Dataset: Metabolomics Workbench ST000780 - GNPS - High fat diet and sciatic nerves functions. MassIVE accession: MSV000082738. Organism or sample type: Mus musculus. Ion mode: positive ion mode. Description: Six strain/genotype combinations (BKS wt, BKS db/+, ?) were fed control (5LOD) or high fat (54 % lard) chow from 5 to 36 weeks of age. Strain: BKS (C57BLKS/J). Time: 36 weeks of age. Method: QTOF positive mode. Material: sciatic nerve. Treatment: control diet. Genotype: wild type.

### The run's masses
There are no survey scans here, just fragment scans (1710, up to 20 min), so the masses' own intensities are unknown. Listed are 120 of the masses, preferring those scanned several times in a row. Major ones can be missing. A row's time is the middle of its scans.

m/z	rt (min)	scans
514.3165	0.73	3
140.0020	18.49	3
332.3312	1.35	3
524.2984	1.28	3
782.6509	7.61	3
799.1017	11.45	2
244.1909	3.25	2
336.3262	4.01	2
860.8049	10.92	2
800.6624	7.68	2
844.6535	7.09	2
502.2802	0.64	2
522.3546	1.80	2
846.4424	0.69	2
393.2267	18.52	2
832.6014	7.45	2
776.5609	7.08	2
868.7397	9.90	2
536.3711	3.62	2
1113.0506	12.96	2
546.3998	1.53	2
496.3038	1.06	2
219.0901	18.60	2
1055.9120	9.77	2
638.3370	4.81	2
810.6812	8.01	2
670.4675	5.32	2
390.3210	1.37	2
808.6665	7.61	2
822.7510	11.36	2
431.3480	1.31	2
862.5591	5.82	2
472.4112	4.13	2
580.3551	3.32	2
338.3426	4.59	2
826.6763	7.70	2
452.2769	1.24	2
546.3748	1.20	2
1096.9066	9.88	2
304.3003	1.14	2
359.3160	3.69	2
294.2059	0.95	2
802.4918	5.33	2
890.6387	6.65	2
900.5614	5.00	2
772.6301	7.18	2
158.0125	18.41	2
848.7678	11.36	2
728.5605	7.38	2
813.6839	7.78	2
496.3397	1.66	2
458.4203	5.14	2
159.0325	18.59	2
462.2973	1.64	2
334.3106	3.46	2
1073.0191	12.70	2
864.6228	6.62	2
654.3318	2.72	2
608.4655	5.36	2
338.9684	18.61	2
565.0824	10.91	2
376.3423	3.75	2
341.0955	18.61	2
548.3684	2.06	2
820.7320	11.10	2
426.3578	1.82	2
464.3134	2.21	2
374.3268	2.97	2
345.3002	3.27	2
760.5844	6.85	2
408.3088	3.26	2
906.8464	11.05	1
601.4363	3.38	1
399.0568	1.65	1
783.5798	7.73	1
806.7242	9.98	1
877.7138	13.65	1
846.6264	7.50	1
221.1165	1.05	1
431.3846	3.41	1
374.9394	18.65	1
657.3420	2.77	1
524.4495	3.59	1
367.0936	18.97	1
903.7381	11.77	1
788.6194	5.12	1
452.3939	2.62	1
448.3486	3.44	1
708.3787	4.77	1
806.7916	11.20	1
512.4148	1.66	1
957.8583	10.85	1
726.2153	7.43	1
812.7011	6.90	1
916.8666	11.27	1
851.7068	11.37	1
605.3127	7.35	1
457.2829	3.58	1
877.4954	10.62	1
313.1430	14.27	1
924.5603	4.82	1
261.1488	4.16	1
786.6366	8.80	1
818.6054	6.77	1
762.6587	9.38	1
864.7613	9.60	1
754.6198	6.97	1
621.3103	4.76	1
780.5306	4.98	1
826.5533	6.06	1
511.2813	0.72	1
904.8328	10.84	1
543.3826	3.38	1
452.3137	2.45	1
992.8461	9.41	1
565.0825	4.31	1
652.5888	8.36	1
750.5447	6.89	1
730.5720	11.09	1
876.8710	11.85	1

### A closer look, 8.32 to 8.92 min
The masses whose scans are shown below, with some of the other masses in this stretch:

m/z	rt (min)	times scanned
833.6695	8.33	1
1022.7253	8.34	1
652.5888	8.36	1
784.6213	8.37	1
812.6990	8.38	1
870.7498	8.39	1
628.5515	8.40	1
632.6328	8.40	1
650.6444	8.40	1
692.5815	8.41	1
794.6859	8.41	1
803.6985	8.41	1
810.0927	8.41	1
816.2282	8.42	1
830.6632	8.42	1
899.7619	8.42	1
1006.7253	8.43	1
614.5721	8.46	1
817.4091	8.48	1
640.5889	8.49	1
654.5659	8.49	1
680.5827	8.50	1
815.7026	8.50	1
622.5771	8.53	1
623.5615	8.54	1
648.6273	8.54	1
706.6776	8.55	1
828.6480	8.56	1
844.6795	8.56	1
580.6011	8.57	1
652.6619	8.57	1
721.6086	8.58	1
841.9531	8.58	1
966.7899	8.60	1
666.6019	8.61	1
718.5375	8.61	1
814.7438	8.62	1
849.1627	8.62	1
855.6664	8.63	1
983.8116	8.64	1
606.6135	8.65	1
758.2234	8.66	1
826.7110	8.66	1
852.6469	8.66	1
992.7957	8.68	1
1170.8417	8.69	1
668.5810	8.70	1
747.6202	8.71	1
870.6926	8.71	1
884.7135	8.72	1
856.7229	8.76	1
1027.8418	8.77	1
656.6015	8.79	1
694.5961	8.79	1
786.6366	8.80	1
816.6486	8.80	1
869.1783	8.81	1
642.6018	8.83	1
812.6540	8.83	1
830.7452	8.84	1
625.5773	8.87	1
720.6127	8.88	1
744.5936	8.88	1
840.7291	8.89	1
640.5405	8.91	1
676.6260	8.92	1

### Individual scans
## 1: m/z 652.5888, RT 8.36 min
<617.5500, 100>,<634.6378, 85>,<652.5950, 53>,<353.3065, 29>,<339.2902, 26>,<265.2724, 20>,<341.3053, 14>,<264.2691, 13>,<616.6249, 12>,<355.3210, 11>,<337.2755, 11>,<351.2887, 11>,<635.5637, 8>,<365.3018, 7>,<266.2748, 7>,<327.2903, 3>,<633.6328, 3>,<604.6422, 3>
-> Level 3: DG 37:2 | C40H74O5 | [M+NH4]+.
Peaks:
652.5950 C40H78NO5+ precursor
635.5637 C40H75O5+ loss of NH3
617.5500 C40H73O4+ loss of H2O + NH3
355.3210 C22H43O3+
353.3065 C22H41O3+
351.2887 C22H39O3+
341.3053 C21H41O3+
339.2902 C21H39O3+
337.2755 C21H37O3+
264.2691 C18H34N+

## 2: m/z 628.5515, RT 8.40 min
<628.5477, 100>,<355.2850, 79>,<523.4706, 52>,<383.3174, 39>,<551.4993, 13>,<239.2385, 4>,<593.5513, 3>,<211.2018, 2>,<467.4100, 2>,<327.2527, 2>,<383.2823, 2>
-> Likely formula C37H70O6 ([M+NH4]+, ion C37H74NO6+). Likely class: Glycerolipids.
Peaks:
628.5477 C37H74NO6+ precursor
523.4706 C33H63O4+
383.3174 C23H43O4+
355.2850 C21H39O4+
239.2385 C16H31O+

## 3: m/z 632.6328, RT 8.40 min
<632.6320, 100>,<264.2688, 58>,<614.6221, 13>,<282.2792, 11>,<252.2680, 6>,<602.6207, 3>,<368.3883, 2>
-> The ion is C42H82NO2+. Likely class: Sphingolipids.
Peaks:
632.6320 C42H82NO2+ precursor
614.6221 C42H80NO+ loss of H2O
602.6207 C41H80NO+ loss of CH2O
282.2792 C18H36NO+
264.2688 C18H34N+
252.2680 C17H34N+

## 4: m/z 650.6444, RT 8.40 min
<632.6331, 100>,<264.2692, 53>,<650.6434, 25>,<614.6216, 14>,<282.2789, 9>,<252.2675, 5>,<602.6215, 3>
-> ceramide; Cer 18:1;O2/24:0; C42H83NO3; [M+H]+. Double-bond positions are not determined.
Peaks:
650.6434 C42H84NO3+ precursor
632.6331 C42H82NO2+ loss of H2O
614.6216 C42H80NO+ loss of 2 H2O
282.2789 C18H36NO+
264.2692 C18H34N+
252.2675 C17H34N+

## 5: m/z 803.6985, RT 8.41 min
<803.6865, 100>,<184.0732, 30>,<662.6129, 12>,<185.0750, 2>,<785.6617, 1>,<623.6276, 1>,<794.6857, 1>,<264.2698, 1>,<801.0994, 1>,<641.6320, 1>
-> Fragments are those of a sphingomyelin. Mass fits SM 41:0;O2, C46H95N2O6P, as [M+H]+.
Peaks:
184.0732 C5H15NO4P+

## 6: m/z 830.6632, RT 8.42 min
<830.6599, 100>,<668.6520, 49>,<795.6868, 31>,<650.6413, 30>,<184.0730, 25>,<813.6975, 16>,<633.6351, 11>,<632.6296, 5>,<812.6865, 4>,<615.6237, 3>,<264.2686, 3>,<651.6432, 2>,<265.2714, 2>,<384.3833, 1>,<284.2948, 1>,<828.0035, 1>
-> Fragments are those of a phosphatidylcholine. Mass fits PC 39:1, C47H92NO8P, as [M+H]+.
Peaks:
830.6599 C47H93NO8P+ precursor
633.6351 C46H81+
264.2686 C18H34N+
184.0730 C5H15NO4P+

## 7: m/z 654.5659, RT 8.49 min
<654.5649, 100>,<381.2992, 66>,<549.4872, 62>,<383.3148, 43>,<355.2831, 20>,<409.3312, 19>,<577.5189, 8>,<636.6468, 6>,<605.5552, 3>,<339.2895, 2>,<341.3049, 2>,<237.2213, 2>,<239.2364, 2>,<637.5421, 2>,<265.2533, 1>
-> Likely formula C39H72O6 ([M+NH4]+, ion C39H76NO6+). Likely class: Glycerolipids.
Peaks:
654.5649 C39H76NO6+ precursor
577.5189 C37H69O4+ loss of C2H7NO2
549.4872 C35H65O4+
409.3312 C25H45O4+
383.3148 C23H43O4+
381.2992 C23H41O4+
355.2831 C21H39O4+

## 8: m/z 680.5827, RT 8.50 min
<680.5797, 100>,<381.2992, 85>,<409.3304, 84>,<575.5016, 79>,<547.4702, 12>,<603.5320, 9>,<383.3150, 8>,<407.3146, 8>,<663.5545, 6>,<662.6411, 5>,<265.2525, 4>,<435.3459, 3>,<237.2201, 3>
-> triacylglycerol; TG 38:2; C41H74O6; [M+NH4]+. Sum composition; the individual chains are not resolved.
Peaks:
680.5797 C41H78NO6+ precursor
663.5545 C41H75O6+ loss of NH3
603.5320 C39H71O4+ loss of C2H7NO2
575.5016 C37H67O4+
547.4702 C35H63O4+
435.3459 C27H47O4+
409.3304 C25H45O4+
407.3146 C25H43O4+
383.3150 C23H43O4+
381.2992 C23H41O4+
265.2525 C18H33O+

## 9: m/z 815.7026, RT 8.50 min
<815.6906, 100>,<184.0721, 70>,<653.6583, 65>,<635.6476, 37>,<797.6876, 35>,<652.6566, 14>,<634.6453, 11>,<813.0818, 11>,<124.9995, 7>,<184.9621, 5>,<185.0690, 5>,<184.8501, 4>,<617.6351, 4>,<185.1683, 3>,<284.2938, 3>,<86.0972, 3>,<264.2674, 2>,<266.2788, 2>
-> Level 3: SM 42:1;O2 | C47H95N2O6P | [M+H]+.
Peaks:
797.6876 C47H94N2O5P+ loss of H2O
617.6351 C41H81N2O+
185.0690 C4H14N2O4P+

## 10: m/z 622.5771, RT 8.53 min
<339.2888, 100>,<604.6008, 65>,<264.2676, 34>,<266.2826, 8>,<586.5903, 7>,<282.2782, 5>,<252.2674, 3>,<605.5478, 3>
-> The ion is C39H76NO4+. Likely class: Glycerolipids.
Peaks:
339.2888 C21H39O3+
282.2782 C18H36NO+
264.2676 C18H34N+

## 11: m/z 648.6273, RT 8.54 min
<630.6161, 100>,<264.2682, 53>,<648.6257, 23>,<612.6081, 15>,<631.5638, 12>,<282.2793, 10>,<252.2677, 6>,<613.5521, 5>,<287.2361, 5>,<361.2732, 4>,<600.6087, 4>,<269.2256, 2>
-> Cer 18:1;O2/24:1, C42H81NO3, [M+H]+; ceramide by its class-specific fragments. Double-bond positions are not determined.
Peaks:
648.6257 C42H82NO3+ precursor
630.6161 C42H80NO2+ loss of H2O
612.6081 C42H78NO+ loss of 2 H2O
287.2361 C20H31O+
282.2793 C18H36NO+
264.2682 C18H34N+
252.2677 C17H34N+

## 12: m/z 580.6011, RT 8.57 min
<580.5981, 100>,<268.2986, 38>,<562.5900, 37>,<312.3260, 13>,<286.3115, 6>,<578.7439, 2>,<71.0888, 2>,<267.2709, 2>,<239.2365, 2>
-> Likely formula C38H77NO2 ([M+H]+, ion C38H78NO2+).
Peaks:
580.5981 C38H78NO2+ precursor
562.5900 C38H76NO+ loss of H2O
312.3260 C20H42NO+
286.3115 C18H40NO+
268.2986 C18H38N+
239.2365 C16H31O+
Structure candidates for C38H77NO2 [M+H]+, most likely first:
N-[(2S,3R)-3-hydroxyoctadecan-2-yl]icosanamide, CCCCCCCCCCCCCCCCCCCC(=O)NC(C)C(O)CCCCCCCCCCCCCCC, p=29%
N-(1-hydroxyoctadecan-2-yl)icosanamide, CCCCCCCCCCCCCCCCCCCC(=O)NC(CO)CCCCCCCCCCCCCCCC, p=10%
something else, p=61%

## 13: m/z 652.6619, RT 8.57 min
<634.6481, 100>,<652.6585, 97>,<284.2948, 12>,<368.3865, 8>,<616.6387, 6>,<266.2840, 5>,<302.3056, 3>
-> [M+H]+ of Cer 42:0;O2, C42H85NO3; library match, given at the level the spectrum supports. Belongs to ceramide.
Peaks:
652.6585 C42H86NO3+ precursor
634.6481 C42H84NO2+ loss of H2O
616.6387 C42H82NO+ loss of 2 H2O
302.3056 C18H40NO2+
284.2948 C18H38NO+
266.2840 C18H36N+

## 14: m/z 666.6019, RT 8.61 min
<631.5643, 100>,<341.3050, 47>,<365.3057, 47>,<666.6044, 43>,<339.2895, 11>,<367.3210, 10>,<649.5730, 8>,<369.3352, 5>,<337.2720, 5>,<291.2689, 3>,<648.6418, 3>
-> Lipid: DG 18:0_20:2 (C41H76O5, [M+NH4]+). Double-bond positions are not determined.
Peaks:
666.6044 C41H80NO5+ precursor
631.5643 C41H75O4+ loss of H2O + NH3
369.3352 C23H45O3+
367.3210 C23H43O3+
365.3057 C23H41O3+
341.3050 C21H41O3+
339.2895 C21H39O3+
337.2720 C21H37O3+

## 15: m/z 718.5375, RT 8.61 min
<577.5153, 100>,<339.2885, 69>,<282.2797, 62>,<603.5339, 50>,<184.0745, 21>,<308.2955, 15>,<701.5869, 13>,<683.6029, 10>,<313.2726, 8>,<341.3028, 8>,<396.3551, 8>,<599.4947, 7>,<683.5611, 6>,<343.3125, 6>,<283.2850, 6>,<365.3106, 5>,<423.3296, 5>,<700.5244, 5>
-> The ion is C39H77NO8P+. Likely class: Glycerophospholipids.
Peaks:
700.5244 C39H75NO7P+ loss of H2O
339.2885 C21H39O3+
313.2726 C19H37O3+
308.2955 C20H38NO+
282.2797 C18H36NO+
184.0745 C5H15NO4P+

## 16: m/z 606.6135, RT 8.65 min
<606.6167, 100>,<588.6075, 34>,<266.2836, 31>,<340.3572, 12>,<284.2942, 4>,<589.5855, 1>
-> The ion is C40H80NO2+. Likely class: Sphingolipids.
Peaks:
606.6167 C40H80NO2+ precursor
588.6075 C40H78NO+ loss of H2O
340.3572 C22H46NO+
284.2942 C18H38NO+
266.2836 C18H36N+
Structure candidates for C40H79NO2 [M+H]+, most likely first:
N-[(E,2S,3R)-3-hydroxyoctadec-4-en-2-yl]docosanamide, CCCCCCCCCCCCCC=CC(O)C(C)NC(=O)CCCCCCCCCCCCCCCCCCCCC, p=43%
CCCCCCCCCCCCCC=CC(O)CCNC(=O)CCCCCCCCCCCCCCCCCCCCC (in silico), p=3%
CCCCCCCCCCCCCC=CCC(CO)NC(=O)CCCCCCCCCCCCCCCCCCCCC (in silico), p=3%
something else, p=51%

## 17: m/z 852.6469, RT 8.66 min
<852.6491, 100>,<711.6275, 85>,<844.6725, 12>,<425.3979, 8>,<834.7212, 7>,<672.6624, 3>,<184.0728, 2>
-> Fragments are those of a phosphatidylethanolamine. Mass fits PE 44:4, C49H90NO8P, as [M+H]+.
Peaks:
852.6491 C49H91NO8P+ precursor
711.6275 C47H83O4+
425.3979 C27H53O3+

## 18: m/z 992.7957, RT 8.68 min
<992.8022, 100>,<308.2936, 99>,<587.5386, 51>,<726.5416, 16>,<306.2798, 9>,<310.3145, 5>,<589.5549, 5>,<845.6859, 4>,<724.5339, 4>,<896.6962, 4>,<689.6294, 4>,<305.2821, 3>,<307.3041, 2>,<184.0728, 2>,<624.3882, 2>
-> Likely formula C59H110NO8P ([M+H]+, ion C59H111NO8P+). Likely class: Glycerophospholipids.
Peaks:
992.8022 C59H111NO8P+ precursor
726.5416 C41H77NO7P+
724.5339 C41H75NO7P+
589.5549 C39H73O3+
587.5386 C39H71O3+
308.2936 C20H38NO+
306.2798 C20H36NO+

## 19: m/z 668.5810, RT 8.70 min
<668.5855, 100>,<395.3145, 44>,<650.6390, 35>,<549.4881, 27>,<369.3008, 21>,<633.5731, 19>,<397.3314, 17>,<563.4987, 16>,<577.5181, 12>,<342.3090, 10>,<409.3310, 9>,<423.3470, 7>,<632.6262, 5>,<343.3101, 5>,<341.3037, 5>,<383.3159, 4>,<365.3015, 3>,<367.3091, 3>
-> The ion is C40H78NO6+. Likely class: Glycerolipids.
Peaks:
668.5855 C40H78NO6+ precursor
633.5731 C40H75NO4+•
577.5181 C37H69O4+ loss of C3H9NO2
549.4881 C35H65O4+
423.3470 C26H47O4+
409.3310 C25H45O4+
397.3314 C24H45O4+
395.3145 C24H43O4+
383.3159 C23H43O4+
369.3008 C22H41O4+
341.3037 C21H41O3+

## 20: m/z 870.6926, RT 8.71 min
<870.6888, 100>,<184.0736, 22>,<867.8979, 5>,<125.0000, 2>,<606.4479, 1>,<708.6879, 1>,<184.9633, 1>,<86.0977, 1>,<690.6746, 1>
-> Lipid: PC 42:2 (C50H96NO8P, [M+H]+). Only the total of carbons and double bonds is known.
Peaks:
870.6888 C50H97NO8P+ precursor
708.6879 C45H90NO4+
606.4479 C32H65NO7P+
184.0736 C5H15NO4P+
125.0000 C2H6O4P+

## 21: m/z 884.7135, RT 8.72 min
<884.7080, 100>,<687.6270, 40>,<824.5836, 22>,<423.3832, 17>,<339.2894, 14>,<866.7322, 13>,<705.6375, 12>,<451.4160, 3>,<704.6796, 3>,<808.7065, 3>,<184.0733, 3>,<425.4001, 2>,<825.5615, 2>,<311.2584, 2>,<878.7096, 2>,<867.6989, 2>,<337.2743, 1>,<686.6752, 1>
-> Fragments are those of a monogalactosyldiacylglycerol. Mass fits MGDG 18:1_24:1, C51H94O10, as [M+NH4]+.
Peaks:
808.7065 C49H94NO7+ loss of C2H4O3
705.6375 C45H85O5+
687.6270 C45H83O4+
451.4160 C29H55O3+
425.4001 C27H53O3+
423.3832 C27H51O3+
339.2894 C21H39O3+
311.2584 C19H35O3+

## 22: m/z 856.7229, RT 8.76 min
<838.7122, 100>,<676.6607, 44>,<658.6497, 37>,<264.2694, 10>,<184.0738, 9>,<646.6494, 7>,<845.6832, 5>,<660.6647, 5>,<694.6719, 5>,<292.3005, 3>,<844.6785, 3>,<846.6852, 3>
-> A weak lead: HexCer 44:1;O3, C50H97NO9, [M+H]+.
Peaks:
838.7122 C50H96NO8+ loss of H2O
694.6719 C44H88NO4+
676.6607 C44H86NO3+
660.6647 C44H86NO2+
658.6497 C44H84NO2+
646.6494 C43H84NO2+
264.2694 C18H34N+

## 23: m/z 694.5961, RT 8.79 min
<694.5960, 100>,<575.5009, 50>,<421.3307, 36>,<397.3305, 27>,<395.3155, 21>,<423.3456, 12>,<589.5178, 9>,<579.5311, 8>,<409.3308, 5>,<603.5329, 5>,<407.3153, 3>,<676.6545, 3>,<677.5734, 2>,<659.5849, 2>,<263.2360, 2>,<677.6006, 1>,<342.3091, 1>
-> Likely formula C42H76O6 ([M+NH4]+, ion C42H80NO6+). Likely class: Glycerolipids.
Peaks:
694.5960 C42H80NO6+ precursor
677.5734 C42H77O6+ loss of NH3
603.5329 C39H71O4+ loss of C3H9NO2
589.5178 C38H69O4+
575.5009 C37H67O4+
423.3456 C26H47O4+
421.3307 C26H45O4+
409.3308 C25H45O4+
407.3153 C25H43O4+
397.3305 C24H45O4+
395.3155 C24H43O4+

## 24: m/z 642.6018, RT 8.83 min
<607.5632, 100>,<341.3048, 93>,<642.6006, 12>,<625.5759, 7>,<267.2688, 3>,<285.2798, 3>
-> diacylglycerol; DG 18:0_18:0; C39H76O5; [M+NH4]+.
Peaks:
642.6006 C39H80NO5+ precursor
625.5759 C39H77O5+ loss of NH3
607.5632 C39H75O4+ loss of H2O + NH3
341.3048 C21H41O3+

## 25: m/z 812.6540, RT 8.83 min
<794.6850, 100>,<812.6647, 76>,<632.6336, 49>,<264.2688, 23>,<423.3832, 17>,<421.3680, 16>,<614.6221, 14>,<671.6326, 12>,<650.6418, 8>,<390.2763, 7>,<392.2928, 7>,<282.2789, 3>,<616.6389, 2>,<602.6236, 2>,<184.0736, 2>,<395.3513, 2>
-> The ion is C47H91NO7P+. Likely class: Glycerophospholipids.
Peaks:
671.6326 C45H83O3+
632.6336 C42H82NO2+
614.6221 C42H80NO+
423.3832 C27H51O3+
421.3680 C27H49O3+
390.2763 C20H41NO4P+
264.2688 C18H34N+

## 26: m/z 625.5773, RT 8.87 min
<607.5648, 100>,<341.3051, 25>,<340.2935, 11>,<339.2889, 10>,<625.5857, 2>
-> Comes out with scan 24, and together they fit one molecule, C39H76O5, as [M+NH4]+ there and [M+H]+ here. That would make the ion C39H77O5+.
Peaks:
607.5648 C39H75O4+ loss of H2O
341.3051 C21H41O3+
339.2889 C21H39O3+

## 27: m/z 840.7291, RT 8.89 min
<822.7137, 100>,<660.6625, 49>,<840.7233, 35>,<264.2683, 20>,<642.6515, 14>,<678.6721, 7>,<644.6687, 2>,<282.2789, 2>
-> The ion is C50H98NO8+.

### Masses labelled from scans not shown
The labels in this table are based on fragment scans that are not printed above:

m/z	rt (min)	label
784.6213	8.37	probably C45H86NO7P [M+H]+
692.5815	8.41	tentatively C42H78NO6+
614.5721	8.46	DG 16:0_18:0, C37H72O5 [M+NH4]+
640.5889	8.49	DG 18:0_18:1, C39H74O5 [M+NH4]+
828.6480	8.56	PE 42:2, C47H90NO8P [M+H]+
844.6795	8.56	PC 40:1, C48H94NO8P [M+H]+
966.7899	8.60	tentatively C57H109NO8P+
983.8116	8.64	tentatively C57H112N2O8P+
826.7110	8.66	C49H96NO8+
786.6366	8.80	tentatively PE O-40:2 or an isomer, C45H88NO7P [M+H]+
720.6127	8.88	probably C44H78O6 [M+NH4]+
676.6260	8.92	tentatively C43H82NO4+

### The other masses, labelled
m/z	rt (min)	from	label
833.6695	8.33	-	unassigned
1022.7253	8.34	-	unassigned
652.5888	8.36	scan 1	DG 37:2, C40H74O5 [M+NH4]+
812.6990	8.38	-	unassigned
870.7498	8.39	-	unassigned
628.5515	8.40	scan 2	probably C37H70O6 [M+NH4]+
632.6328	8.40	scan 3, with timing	probably [M+H-H2O]+ of the molecule that gives 650.6444 (Cer 18:1;O2/24:0)
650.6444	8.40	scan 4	Cer 18:1;O2/24:0, C42H83NO3 [M+H]+
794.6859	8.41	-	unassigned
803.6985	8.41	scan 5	SM 41:0;O2, C46H95N2O6P [M+H]+
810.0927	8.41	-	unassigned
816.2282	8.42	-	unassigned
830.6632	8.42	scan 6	PC 39:1, C47H92NO8P [M+H]+
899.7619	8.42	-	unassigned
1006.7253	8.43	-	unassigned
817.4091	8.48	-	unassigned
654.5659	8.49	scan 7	probably C39H72O6 [M+NH4]+
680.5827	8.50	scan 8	TG 38:2, C41H74O6 [M+NH4]+
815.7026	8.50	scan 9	SM 42:1;O2, C47H95N2O6P [M+H]+
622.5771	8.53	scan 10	C39H76NO4+
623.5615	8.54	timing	probably [M+H]+ of the molecule that gives 640.5889 (DG 18:0_18:1)
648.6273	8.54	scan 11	Cer 18:1;O2/24:1, C42H81NO3 [M+H]+
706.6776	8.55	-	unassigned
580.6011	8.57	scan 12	probably C38H77NO2 [M+H]+
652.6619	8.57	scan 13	putatively Cer 42:0;O2, C42H85NO3 [M+H]+
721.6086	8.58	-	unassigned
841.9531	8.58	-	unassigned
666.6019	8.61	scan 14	DG 18:0_20:2, C41H76O5 [M+NH4]+
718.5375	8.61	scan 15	C39H77NO8P+
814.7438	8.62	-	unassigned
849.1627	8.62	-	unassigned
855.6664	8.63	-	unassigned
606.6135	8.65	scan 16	C40H80NO2+
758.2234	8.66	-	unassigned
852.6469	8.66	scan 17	PE 44:4, C49H90NO8P [M+H]+
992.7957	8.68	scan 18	probably C59H110NO8P [M+H]+
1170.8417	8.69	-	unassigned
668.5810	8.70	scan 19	C40H78NO6+
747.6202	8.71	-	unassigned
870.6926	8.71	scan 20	PC 42:2, C50H96NO8P [M+H]+
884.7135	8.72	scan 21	MGDG 18:1_24:1, C51H94O10 [M+NH4]+
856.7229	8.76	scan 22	tentatively HexCer 44:1;O3, C50H97NO9 [M+H]+
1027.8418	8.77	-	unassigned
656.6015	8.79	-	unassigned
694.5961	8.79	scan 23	probably C42H76O6 [M+NH4]+
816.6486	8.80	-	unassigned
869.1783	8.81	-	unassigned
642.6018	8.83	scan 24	DG 18:0_18:0, C39H76O5 [M+NH4]+
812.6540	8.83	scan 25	C47H91NO7P+
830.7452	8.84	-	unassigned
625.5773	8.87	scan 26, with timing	probably [M+H]+ of the molecule that gives 642.6018 (DG 18:0_18:0)
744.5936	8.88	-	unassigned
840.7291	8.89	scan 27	probably C50H98NO8+
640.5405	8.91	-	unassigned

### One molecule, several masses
- At 8.40 min, 2 masses probably come from one molecule, Cer 18:1;O2/24:0 (C42H83NO3): 650.6444 [M+H]+ and 632.6328 [M+H-H2O]+.
- At 8.49 min, 2 masses probably come from one molecule, DG 18:0_18:1 (C39H74O5): 640.5889 [M+NH4]+ and 623.5615 [M+H]+.
- At 8.83 min, 2 masses probably come from one molecule, DG 18:0_18:0 (C39H76O5): 642.6018 [M+NH4]+ and 625.5773 [M+H]+.